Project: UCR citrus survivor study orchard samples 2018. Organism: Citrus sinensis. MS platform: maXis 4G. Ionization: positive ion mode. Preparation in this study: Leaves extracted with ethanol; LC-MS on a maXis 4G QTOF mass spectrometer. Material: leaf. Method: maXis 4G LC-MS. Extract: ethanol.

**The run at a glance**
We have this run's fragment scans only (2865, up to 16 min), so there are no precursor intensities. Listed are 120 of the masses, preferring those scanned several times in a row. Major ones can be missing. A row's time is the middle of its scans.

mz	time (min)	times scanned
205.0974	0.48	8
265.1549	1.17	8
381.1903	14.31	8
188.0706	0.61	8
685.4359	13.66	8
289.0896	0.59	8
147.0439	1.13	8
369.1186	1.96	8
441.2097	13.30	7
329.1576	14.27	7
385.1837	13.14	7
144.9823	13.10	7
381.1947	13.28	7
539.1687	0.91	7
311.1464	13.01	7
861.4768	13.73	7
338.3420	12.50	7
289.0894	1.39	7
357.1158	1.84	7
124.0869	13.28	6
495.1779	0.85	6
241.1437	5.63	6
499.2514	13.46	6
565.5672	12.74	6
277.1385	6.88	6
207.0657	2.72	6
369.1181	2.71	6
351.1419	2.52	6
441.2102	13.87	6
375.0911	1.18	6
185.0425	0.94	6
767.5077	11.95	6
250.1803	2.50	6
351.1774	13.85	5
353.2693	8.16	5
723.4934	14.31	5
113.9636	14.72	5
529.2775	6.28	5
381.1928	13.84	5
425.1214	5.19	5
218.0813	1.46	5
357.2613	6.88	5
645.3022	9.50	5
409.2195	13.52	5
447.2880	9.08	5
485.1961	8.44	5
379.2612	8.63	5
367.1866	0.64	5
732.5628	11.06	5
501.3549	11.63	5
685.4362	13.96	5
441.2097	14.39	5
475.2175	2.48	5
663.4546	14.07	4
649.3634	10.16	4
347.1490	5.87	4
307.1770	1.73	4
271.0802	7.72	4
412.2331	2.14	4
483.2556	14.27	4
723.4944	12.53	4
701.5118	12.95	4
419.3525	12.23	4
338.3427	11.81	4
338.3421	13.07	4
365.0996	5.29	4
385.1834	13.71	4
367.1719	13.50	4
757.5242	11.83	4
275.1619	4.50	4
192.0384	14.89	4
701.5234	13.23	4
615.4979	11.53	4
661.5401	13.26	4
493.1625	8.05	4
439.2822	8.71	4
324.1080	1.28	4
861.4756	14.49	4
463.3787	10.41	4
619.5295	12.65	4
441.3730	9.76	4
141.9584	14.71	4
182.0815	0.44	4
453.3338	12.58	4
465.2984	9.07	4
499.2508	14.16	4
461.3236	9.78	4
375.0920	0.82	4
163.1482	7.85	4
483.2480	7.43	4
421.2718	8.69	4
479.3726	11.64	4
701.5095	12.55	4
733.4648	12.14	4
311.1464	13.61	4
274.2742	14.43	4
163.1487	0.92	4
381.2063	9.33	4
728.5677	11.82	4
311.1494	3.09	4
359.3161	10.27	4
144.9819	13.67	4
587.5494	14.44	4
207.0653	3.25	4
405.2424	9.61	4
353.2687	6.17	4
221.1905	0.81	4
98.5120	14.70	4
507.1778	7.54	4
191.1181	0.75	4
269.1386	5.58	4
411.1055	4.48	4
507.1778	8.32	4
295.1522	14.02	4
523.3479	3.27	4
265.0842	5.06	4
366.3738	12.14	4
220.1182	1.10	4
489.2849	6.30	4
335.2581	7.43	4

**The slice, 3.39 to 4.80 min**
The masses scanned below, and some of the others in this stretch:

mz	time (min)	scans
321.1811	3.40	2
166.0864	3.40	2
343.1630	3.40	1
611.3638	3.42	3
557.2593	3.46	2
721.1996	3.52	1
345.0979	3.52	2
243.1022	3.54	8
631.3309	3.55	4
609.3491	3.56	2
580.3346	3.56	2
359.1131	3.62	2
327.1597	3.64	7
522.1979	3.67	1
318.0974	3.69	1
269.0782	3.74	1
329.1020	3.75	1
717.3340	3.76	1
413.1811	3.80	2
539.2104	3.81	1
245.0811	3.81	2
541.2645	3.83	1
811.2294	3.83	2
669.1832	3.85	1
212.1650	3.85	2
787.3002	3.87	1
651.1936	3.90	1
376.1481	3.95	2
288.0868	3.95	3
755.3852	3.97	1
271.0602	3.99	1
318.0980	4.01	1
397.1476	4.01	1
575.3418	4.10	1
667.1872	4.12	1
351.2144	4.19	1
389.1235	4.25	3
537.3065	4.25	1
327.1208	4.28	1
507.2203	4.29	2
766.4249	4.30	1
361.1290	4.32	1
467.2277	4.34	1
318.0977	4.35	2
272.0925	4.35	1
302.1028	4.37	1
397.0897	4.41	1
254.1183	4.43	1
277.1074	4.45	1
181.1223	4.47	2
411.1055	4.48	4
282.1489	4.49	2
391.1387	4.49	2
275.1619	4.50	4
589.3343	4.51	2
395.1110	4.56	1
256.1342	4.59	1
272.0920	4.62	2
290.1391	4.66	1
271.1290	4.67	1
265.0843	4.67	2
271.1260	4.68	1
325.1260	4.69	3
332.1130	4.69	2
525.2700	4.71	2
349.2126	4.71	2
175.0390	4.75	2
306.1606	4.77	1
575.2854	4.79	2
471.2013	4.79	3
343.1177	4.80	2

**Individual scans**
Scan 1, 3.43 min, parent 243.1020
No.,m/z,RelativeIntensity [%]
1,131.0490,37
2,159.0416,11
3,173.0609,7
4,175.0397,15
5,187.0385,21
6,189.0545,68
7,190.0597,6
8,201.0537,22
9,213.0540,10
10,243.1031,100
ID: Losses from the precursor: C4H8 to 187.0385, C5H8 to 175.0397. Formula: undetermined. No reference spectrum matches.

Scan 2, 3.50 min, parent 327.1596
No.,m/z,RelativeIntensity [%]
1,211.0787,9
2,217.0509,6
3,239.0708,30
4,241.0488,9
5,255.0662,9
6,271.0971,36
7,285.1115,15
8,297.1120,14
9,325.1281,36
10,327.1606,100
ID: C20H23O4+; most likely C20H22O4 as [M+H]+. No structure assigned. (p = 0.94).
Ranked candidates for C20H22O4 [M+H]+: Dentatin, C=CC(C)(C)c1c2c(c(OC)c3ccc(=O)oc13)C=CC(C)(C)O2 (15%); C=CC(C)(C)c1c(OC)c2c(c3ccc(=O)oc13)OC(C)(C)C=C2 (15%); other (70%)
Assigned peaks: 239.0708 C15H11O3+ (loss of C5H12O); 241.0488 C14H9O4+ (loss of C6H14); 271.0971 C16H15O4+ (loss of C4H8); 285.1115 C17H17O4+ (loss of C3H6); 297.1120 C18H17O4+ (loss of C2H6); 327.1606 C20H23O4+ (precursor)

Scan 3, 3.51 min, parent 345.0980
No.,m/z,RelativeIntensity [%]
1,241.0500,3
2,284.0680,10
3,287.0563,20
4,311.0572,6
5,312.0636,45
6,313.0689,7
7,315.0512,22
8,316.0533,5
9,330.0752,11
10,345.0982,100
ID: Likely Eupatorin, COc1ccc(-c2cc(=O)c3c(O)c(OC)c(OC)cc3o2)cc1O or a close isomer (C18H16O7, [M+H]+).

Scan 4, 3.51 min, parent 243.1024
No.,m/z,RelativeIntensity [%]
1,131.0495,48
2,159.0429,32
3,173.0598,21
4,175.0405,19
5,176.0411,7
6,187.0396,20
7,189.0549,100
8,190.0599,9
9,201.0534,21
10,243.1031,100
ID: Losses from the precursor: C4H8 to 187.0396, C5H8 to 175.0405. Formula: undetermined. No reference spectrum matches.

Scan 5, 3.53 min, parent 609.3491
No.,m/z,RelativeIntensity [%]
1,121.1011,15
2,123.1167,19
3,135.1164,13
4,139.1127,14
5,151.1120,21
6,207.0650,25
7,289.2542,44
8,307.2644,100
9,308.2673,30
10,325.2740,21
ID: Best ion formula, uncertain: C29H53O13+. This ion alone may not settle the call.

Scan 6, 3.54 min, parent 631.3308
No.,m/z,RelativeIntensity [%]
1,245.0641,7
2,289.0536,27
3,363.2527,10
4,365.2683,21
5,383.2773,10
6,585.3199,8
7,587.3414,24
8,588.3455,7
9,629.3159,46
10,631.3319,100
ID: C29H52NaO13+; most likely C29H52O13 as [M+Na]+. No structure assigned. (p = 0.78).
Assigned peaks: 289.0536 C9H14NaO9+; 363.2527 C22H35O4+; 365.2683 C22H37O4+; 383.2773 C20H40NaO5+; 587.3414 C28H52NaO11+ (loss of CO2); 631.3319 C29H52NaO13+ (precursor)

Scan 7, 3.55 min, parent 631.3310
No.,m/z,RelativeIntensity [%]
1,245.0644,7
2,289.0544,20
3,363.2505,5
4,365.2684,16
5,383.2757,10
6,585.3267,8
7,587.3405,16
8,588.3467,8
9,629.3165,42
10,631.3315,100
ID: C29H52NaO13+; most likely C29H52O13 as [M+Na]+. No structure assigned.

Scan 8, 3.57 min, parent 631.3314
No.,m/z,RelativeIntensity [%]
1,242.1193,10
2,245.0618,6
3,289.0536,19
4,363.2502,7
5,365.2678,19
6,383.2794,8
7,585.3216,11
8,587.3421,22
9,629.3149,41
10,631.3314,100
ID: C29H52NaO13+; most likely C29H52O13 as [M+Na]+. No structure assigned. (p = 0.75).
Assigned peaks: 289.0536 C9H14NaO9+; 363.2502 C20H36NaO4+; 365.2678 C22H37O4+; 383.2794 C22H39O5+; 587.3421 C28H52NaO11+ (loss of CO2); 631.3314 C29H52NaO13+ (precursor)

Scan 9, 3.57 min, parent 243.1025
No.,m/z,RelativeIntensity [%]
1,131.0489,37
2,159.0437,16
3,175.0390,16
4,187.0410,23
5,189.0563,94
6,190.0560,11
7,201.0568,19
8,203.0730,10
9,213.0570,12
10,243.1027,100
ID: Best ion formula, uncertain: C15H15O3+. This scan alone may not settle the call.

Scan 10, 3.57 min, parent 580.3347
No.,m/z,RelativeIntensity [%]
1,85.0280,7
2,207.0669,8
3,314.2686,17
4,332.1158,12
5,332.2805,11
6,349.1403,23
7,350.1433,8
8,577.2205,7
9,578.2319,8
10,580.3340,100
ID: Ion formula C27H50NO12+; adduct and structure open. This scan alone may not settle the call.

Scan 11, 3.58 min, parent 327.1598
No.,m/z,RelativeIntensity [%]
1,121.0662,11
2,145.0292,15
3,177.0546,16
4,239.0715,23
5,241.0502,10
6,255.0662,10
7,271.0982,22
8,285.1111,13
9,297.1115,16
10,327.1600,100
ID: C20H23O4+; most likely C20H22O4 as [M+H]+. No structure assigned.

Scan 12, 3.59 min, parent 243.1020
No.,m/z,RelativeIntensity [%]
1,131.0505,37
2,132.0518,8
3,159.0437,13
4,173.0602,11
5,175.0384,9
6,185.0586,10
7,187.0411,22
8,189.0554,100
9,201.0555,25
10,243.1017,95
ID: Ion formula C15H15O3+; adduct and structure open. This scan alone may not settle the call. (p = 0.96).
Assigned peaks: 159.0437 C10H7O2+ (loss of C5H8O); 173.0602 C11H9O2+ (loss of C4H6O); 175.0384 C10H7O3+ (loss of C5H8); 189.0554 C11H9O3+ (loss of C4H6); 201.0555 C12H9O3+ (loss of C3H6); 243.1017 C15H15O3+ (precursor)

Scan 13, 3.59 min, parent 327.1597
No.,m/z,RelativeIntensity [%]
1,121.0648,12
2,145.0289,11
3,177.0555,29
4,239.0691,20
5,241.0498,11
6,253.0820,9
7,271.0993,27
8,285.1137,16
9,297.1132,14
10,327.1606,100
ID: Best ion formula, uncertain: C20H23O4+. This scan alone may not settle the call.

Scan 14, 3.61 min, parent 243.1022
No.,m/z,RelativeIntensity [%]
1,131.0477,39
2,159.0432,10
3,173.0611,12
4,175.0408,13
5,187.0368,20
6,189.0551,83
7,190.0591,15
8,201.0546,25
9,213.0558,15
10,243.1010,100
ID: Ion formula C15H15O3+; adduct and structure open. This scan alone may not settle the call. (p = 0.95).
Assigned peaks: 159.0432 C10H7O2+ (loss of C5H8O); 189.0551 C11H9O3+ (loss of C4H6); 201.0546 C12H9O3+ (loss of C3H6); 243.1010 C15H15O3+ (precursor)

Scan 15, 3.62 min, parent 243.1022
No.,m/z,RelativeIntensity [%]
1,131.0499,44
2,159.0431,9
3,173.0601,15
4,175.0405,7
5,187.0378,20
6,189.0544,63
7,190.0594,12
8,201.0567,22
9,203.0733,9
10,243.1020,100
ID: Ion formula C15H15O3+; adduct and structure open. This scan alone may not settle the call. (p = 0.96).
Assigned peaks: 131.0499 C9H7O+ (loss of C6H8O2); 159.0431 C10H7O2+ (loss of C5H8O); 173.0601 C11H9O2+ (loss of C4H6O); 189.0544 C11H9O3+ (loss of C4H6); 243.1020 C15H15O3+ (precursor)

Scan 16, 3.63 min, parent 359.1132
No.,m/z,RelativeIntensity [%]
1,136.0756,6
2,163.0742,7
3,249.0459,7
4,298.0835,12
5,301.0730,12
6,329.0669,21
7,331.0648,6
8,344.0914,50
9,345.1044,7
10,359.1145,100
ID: C19H19O7+; most likely C19H18O7 as [M+H]+. No structure assigned.

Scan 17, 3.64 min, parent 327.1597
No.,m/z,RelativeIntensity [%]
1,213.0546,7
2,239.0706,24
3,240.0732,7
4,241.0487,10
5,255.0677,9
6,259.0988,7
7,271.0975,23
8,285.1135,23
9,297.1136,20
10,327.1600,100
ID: C20H23O4+; most likely C20H22O4 as [M+H]+. No structure assigned.

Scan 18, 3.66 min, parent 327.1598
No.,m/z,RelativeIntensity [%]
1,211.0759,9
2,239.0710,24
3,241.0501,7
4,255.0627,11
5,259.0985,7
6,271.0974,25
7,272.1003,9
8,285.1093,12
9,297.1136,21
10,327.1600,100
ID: Ion formula C20H23O4+; adduct and structure open. This scan alone may not settle the call.

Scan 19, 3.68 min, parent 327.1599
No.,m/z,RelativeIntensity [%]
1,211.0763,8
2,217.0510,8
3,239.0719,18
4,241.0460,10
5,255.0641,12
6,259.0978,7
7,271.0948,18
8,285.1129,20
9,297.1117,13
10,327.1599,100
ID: Ion formula C20H23O4+; adduct and structure open. This scan alone may not settle the call.

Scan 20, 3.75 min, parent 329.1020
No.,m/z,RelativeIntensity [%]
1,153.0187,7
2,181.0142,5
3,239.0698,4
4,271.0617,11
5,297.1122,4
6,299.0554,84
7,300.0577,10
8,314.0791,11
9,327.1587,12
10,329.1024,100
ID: C18H17O6+; most likely C18H16O6 as [M+H]+. No structure assigned. (p = 0.99). Likely class: Flavonoids.
Ranked candidates for C18H16O6 [M+H]+: COc1cc(OC)c2c(=O)cc(-c3ccc(O)cc3)oc2c1OC (in silico) (8%); 4'-Hydroxy-5,6,7-trimethoxyflavone, COc1cc2oc(-c3ccc(O)cc3)cc(=O)c2c(OC)c1OC (4%); other (88%)
Assigned peaks: 153.0187 C7H5O4+ (loss of C11H12O2); 239.0698 C15H11O3+ (loss of C3H6O3); 299.0554 C16H11O6+ (loss of C2H6); 314.0791 C17H14O6+•; 329.1024 C18H17O6+ (precursor)

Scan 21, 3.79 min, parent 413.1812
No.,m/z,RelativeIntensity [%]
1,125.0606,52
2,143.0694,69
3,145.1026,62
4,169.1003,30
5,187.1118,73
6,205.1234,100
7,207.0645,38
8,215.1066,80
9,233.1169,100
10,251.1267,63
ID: Best ion formula, uncertain: C20H29O9+.

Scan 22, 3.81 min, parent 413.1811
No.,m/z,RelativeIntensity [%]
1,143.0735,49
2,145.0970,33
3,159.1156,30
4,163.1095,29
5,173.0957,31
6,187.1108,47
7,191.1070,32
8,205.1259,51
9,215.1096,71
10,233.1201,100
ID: Best ion formula, uncertain: C20H29O9+. This scan alone may not settle the call. Some main peaks are unassigned, so the spectrum may be mixed.

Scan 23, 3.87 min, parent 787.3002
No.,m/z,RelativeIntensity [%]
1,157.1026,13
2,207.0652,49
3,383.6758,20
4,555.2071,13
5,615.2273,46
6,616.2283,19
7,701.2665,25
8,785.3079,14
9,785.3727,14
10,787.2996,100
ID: Formula: undetermined. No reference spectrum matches.

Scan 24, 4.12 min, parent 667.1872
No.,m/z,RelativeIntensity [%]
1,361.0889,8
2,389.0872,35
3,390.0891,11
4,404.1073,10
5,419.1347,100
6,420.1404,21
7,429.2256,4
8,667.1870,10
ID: C30H35O17+; most likely C30H34O17 as [M+H]+. No structure assigned. (p = 0.95). Likely class: Flavonoids.
Assigned peaks: 389.0872 C19H17O9+; 419.1347 C21H23O9+; 667.1870 C30H35O17+ (precursor)

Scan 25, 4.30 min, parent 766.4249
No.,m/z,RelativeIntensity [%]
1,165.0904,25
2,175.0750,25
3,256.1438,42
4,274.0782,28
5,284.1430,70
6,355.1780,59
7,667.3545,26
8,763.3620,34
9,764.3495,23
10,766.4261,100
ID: C38H56N9O8+; most likely C38H55N9O8 as [M+H]+. No structure assigned. (p = 0.84). Likely class: Carboxylic acids and derivatives. This scan alone may not settle the call.
Assigned peaks: 165.0904 C10H13O2+; 175.0750 C11H11O2+; 256.1438 C15H18N3O+; 274.0782 C8H12N5O6+; 667.3545 C33H47N8O7+ (loss of C5H9NO); 766.4261 C38H56N9O8+ (precursor)

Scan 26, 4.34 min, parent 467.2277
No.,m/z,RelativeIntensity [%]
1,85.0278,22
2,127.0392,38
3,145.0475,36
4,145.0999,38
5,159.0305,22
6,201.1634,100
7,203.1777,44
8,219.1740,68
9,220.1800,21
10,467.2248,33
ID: Ion formula C24H35O9+; adduct and structure open. (p = 0.93).
Assigned peaks: 85.0278 C4H5O2+; 127.0392 C6H7O3+; 201.1634 C15H21+; 219.1740 C15H23O+; 467.2248 C24H35O9+ (precursor)

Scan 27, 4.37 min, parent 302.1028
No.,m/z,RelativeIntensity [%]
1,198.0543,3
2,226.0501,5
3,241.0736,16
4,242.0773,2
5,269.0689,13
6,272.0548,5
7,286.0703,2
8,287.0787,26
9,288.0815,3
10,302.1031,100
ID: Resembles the [M+H]+ spectrum of 2-hydroxy-1,3-dimethoxy-10-methylacridin-9-one (COc1cc2c(c(OC)c1O)c(=O)c1ccccc1n2C, m/z 286.1074); the precursor differs by +O. 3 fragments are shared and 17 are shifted. Likely C16H15NO5, observed as [M+H]+. Suggests an extra oxygen (hydroxylated or oxidized form). The link is tentative.
Assigned peaks: 198.0543 C12H8NO2+ (loss of C4H8O3); 226.0501 C13H8NO3+ (loss of C3H8O2); 241.0736 C14H11NO3+•; 269.0689 C15H11NO4+•; 272.0548 C14H10NO5+ (loss of C2H6); 286.0703 C15H12NO5+ (loss of CH4); 287.0787 C15H13NO5+•; 302.1031 C16H16NO5+ (precursor)

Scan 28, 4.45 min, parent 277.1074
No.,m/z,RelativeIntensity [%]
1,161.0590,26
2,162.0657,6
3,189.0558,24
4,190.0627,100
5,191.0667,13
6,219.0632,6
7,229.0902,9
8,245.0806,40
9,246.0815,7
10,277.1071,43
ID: Ion formula C15H17O5+; adduct and structure open. (p = 0.98).
Assigned peaks: 161.0590 C10H9O2+ (loss of C5H8O3); 190.0627 C11H10O3+•; 245.0806 C14H13O4+ (loss of CH4O); 277.1071 C15H17O5+ (precursor)

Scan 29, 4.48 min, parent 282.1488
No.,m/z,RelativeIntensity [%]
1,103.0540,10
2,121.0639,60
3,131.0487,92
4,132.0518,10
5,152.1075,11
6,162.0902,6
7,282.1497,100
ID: C18H20NO2+; most likely C18H19NO2 as [M+H]+. No structure assigned. This scan alone may not settle the call. (p = 0.77).
Assigned peaks: 103.0540 C8H7+ (loss of C10H13NO2); 121.0639 C8H9O+ (loss of C10H11NO); 131.0487 C9H7O+ (loss of C9H13NO); 152.1075 C9H14NO+ (loss of C9H6O); 282.1497 C18H20NO2+ (precursor)

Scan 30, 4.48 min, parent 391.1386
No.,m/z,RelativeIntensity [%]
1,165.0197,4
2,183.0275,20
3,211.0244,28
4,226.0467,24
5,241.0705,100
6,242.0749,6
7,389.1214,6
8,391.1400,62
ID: C20H23O8+; most likely C20H22O8 as [M+H]+. No structure assigned. (p = 0.97).
Ranked candidates for C20H22O8 [M+H]+: COc1ccc(C=CC(=O)c2c(O)c(OC)c(OC)c(OC)c2OC)cc1O (13%); COc1cc(C2CC(=O)c3c(OC)c(OC)c(OC)c(OC)c3O2)ccc1O (in silico) (4%); COc1ccc(C2CC(=O)c3c(OC)c(OC)c(OC)c(OC)c3O2)cc1O (in silico) (3%); other (80%)
Assigned peaks: 211.0244 C9H7O6+ (loss of C11H16O2); 226.0467 C10H10O6+•; 241.0705 C11H13O6+ (loss of C9H10O2); 391.1400 C20H23O8+ (precursor)

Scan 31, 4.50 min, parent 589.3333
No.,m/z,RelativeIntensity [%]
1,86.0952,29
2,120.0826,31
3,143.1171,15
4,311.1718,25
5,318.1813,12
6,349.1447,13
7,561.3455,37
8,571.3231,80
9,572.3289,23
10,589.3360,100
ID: C29H45N6O7+; most likely C29H44N6O7 as [M+H]+. No structure assigned. (p = 0.95). Likely class: Carboxylic acids and derivatives.
Assigned peaks: 143.1171 C7H15N2O+; 311.1718 C14H23N4O4+; 318.1813 C17H24N3O3+; 571.3231 C29H43N6O6+ (loss of H2O); 589.3360 C29H45N6O7+ (precursor)

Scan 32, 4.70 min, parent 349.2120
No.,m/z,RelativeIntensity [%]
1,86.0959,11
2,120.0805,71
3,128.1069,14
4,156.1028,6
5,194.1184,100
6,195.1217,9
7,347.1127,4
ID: C19H29N2O4+; most likely C19H28N2O4 as [M+H]+. No structure assigned. (p = 1.00). Likely class: Carboxylic acids and derivatives.
Ranked candidates for C19H28N2O4 [M+H]+: CCOC(=O)C(Cc1ccccc1)NC(=O)C(CC(C)C)NC(C)=O (in silico) (21%); CCOC(=O)C(Cc1ccccc1)NC(=O)C(NC(C)=O)C(C)CC (8%); other (71%)
Assigned peaks: 86.0959 C5H12N+; 120.0805 C8H10N+; 128.1069 C7H14NO+; 156.1028 C8H14NO2+ (loss of C11H15NO2); 194.1184 C11H16NO2+ (loss of C8H13NO2)

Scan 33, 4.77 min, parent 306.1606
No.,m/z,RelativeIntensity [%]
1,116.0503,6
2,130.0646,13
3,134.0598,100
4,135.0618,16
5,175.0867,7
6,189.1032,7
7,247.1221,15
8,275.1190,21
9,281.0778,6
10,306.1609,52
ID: C19H20N3O+; most likely C19H19N3O as [M+H]+. No structure assigned. (p = 0.97).
Assigned peaks: 116.0503 C8H6N+ (loss of C11H14N2O); 130.0646 C9H8N+ (loss of C10H12N2O); 134.0598 C8H8NO+ (loss of C11H12N2); 175.0867 C10H11N2O+ (loss of C9H9N); 247.1221 C17H15N2+ (loss of C2H5NO); 306.1609 C19H20N3O+ (precursor)

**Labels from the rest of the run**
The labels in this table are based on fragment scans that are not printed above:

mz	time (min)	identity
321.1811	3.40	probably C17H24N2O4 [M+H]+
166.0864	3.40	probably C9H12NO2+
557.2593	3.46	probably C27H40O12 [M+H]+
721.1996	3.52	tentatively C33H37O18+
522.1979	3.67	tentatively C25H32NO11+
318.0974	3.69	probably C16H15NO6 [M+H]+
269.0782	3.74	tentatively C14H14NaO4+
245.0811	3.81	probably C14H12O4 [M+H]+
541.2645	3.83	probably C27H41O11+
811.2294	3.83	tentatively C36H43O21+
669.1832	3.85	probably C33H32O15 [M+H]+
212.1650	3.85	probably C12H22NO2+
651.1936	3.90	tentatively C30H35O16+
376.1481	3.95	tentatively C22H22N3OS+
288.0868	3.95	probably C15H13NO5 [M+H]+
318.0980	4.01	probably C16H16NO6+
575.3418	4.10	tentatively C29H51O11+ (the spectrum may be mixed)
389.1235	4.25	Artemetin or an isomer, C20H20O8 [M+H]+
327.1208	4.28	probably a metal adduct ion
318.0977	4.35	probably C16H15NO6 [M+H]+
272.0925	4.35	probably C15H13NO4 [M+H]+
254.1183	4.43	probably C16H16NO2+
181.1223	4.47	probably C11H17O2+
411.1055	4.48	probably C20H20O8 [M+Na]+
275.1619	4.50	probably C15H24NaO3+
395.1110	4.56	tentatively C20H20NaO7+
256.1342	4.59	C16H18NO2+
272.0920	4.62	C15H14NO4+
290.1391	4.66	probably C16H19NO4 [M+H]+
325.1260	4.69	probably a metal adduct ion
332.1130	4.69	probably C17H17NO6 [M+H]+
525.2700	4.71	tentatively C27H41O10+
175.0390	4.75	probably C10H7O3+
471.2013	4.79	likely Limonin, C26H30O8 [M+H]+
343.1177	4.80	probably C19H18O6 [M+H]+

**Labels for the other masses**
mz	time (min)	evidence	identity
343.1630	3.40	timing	probably [M+Na]+ of the molecule that gives 321.1811 (C17H24N2O4)
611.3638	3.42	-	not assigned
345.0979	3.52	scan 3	likely Eupatorin or an isomer, C18H16O7 [M+H]+
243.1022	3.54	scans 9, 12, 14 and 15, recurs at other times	tentatively C15H15O3+ (perhaps background, or a peak's tail)
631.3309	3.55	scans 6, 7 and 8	probably C29H52O13 [M+Na]+
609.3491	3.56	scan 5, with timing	probably [M+H]+ of the molecule that gives 631.3309 (C29H52O13)
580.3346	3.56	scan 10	probably C27H50NO12+
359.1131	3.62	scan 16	probably C19H18O7 [M+H]+
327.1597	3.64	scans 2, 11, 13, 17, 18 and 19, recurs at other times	probably C20H22O4 [M+H]+ (perhaps background, or a peak's tail)
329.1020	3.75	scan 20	probably C18H16O6 [M+H]+
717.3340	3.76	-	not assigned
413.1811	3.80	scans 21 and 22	tentatively C20H29O9+
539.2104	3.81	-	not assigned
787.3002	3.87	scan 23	not assigned
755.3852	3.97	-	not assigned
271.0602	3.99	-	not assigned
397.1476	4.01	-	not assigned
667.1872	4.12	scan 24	probably C30H34O17 [M+H]+
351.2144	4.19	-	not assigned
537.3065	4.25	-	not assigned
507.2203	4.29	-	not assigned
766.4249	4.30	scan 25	probably C38H55N9O8 [M+H]+
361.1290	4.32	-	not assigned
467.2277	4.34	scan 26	C24H35O9+
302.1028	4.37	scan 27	probably C16H15NO5 [M+H]+
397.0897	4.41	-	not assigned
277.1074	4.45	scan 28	C15H17O5+
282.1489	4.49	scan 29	probably C18H19NO2 [M+H]+
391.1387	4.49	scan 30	probably C20H22O8 [M+H]+
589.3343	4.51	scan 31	probably C29H44N6O7 [M+H]+
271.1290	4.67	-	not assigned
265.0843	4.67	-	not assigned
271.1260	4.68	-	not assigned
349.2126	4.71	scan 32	probably C19H28N2O4 [M+H]+
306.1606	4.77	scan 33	probably C19H19N3O [M+H]+
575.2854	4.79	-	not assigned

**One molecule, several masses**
- At 3.40 min, 2 masses probably come from one molecule, C17H24N2O4: 321.1811 [M+H]+ and 343.1630 [M+Na]+.
- At 3.55 min, 2 masses probably come from one molecule, C29H52O13: 631.3309 [M+Na]+ and 609.3491 [M+H]+.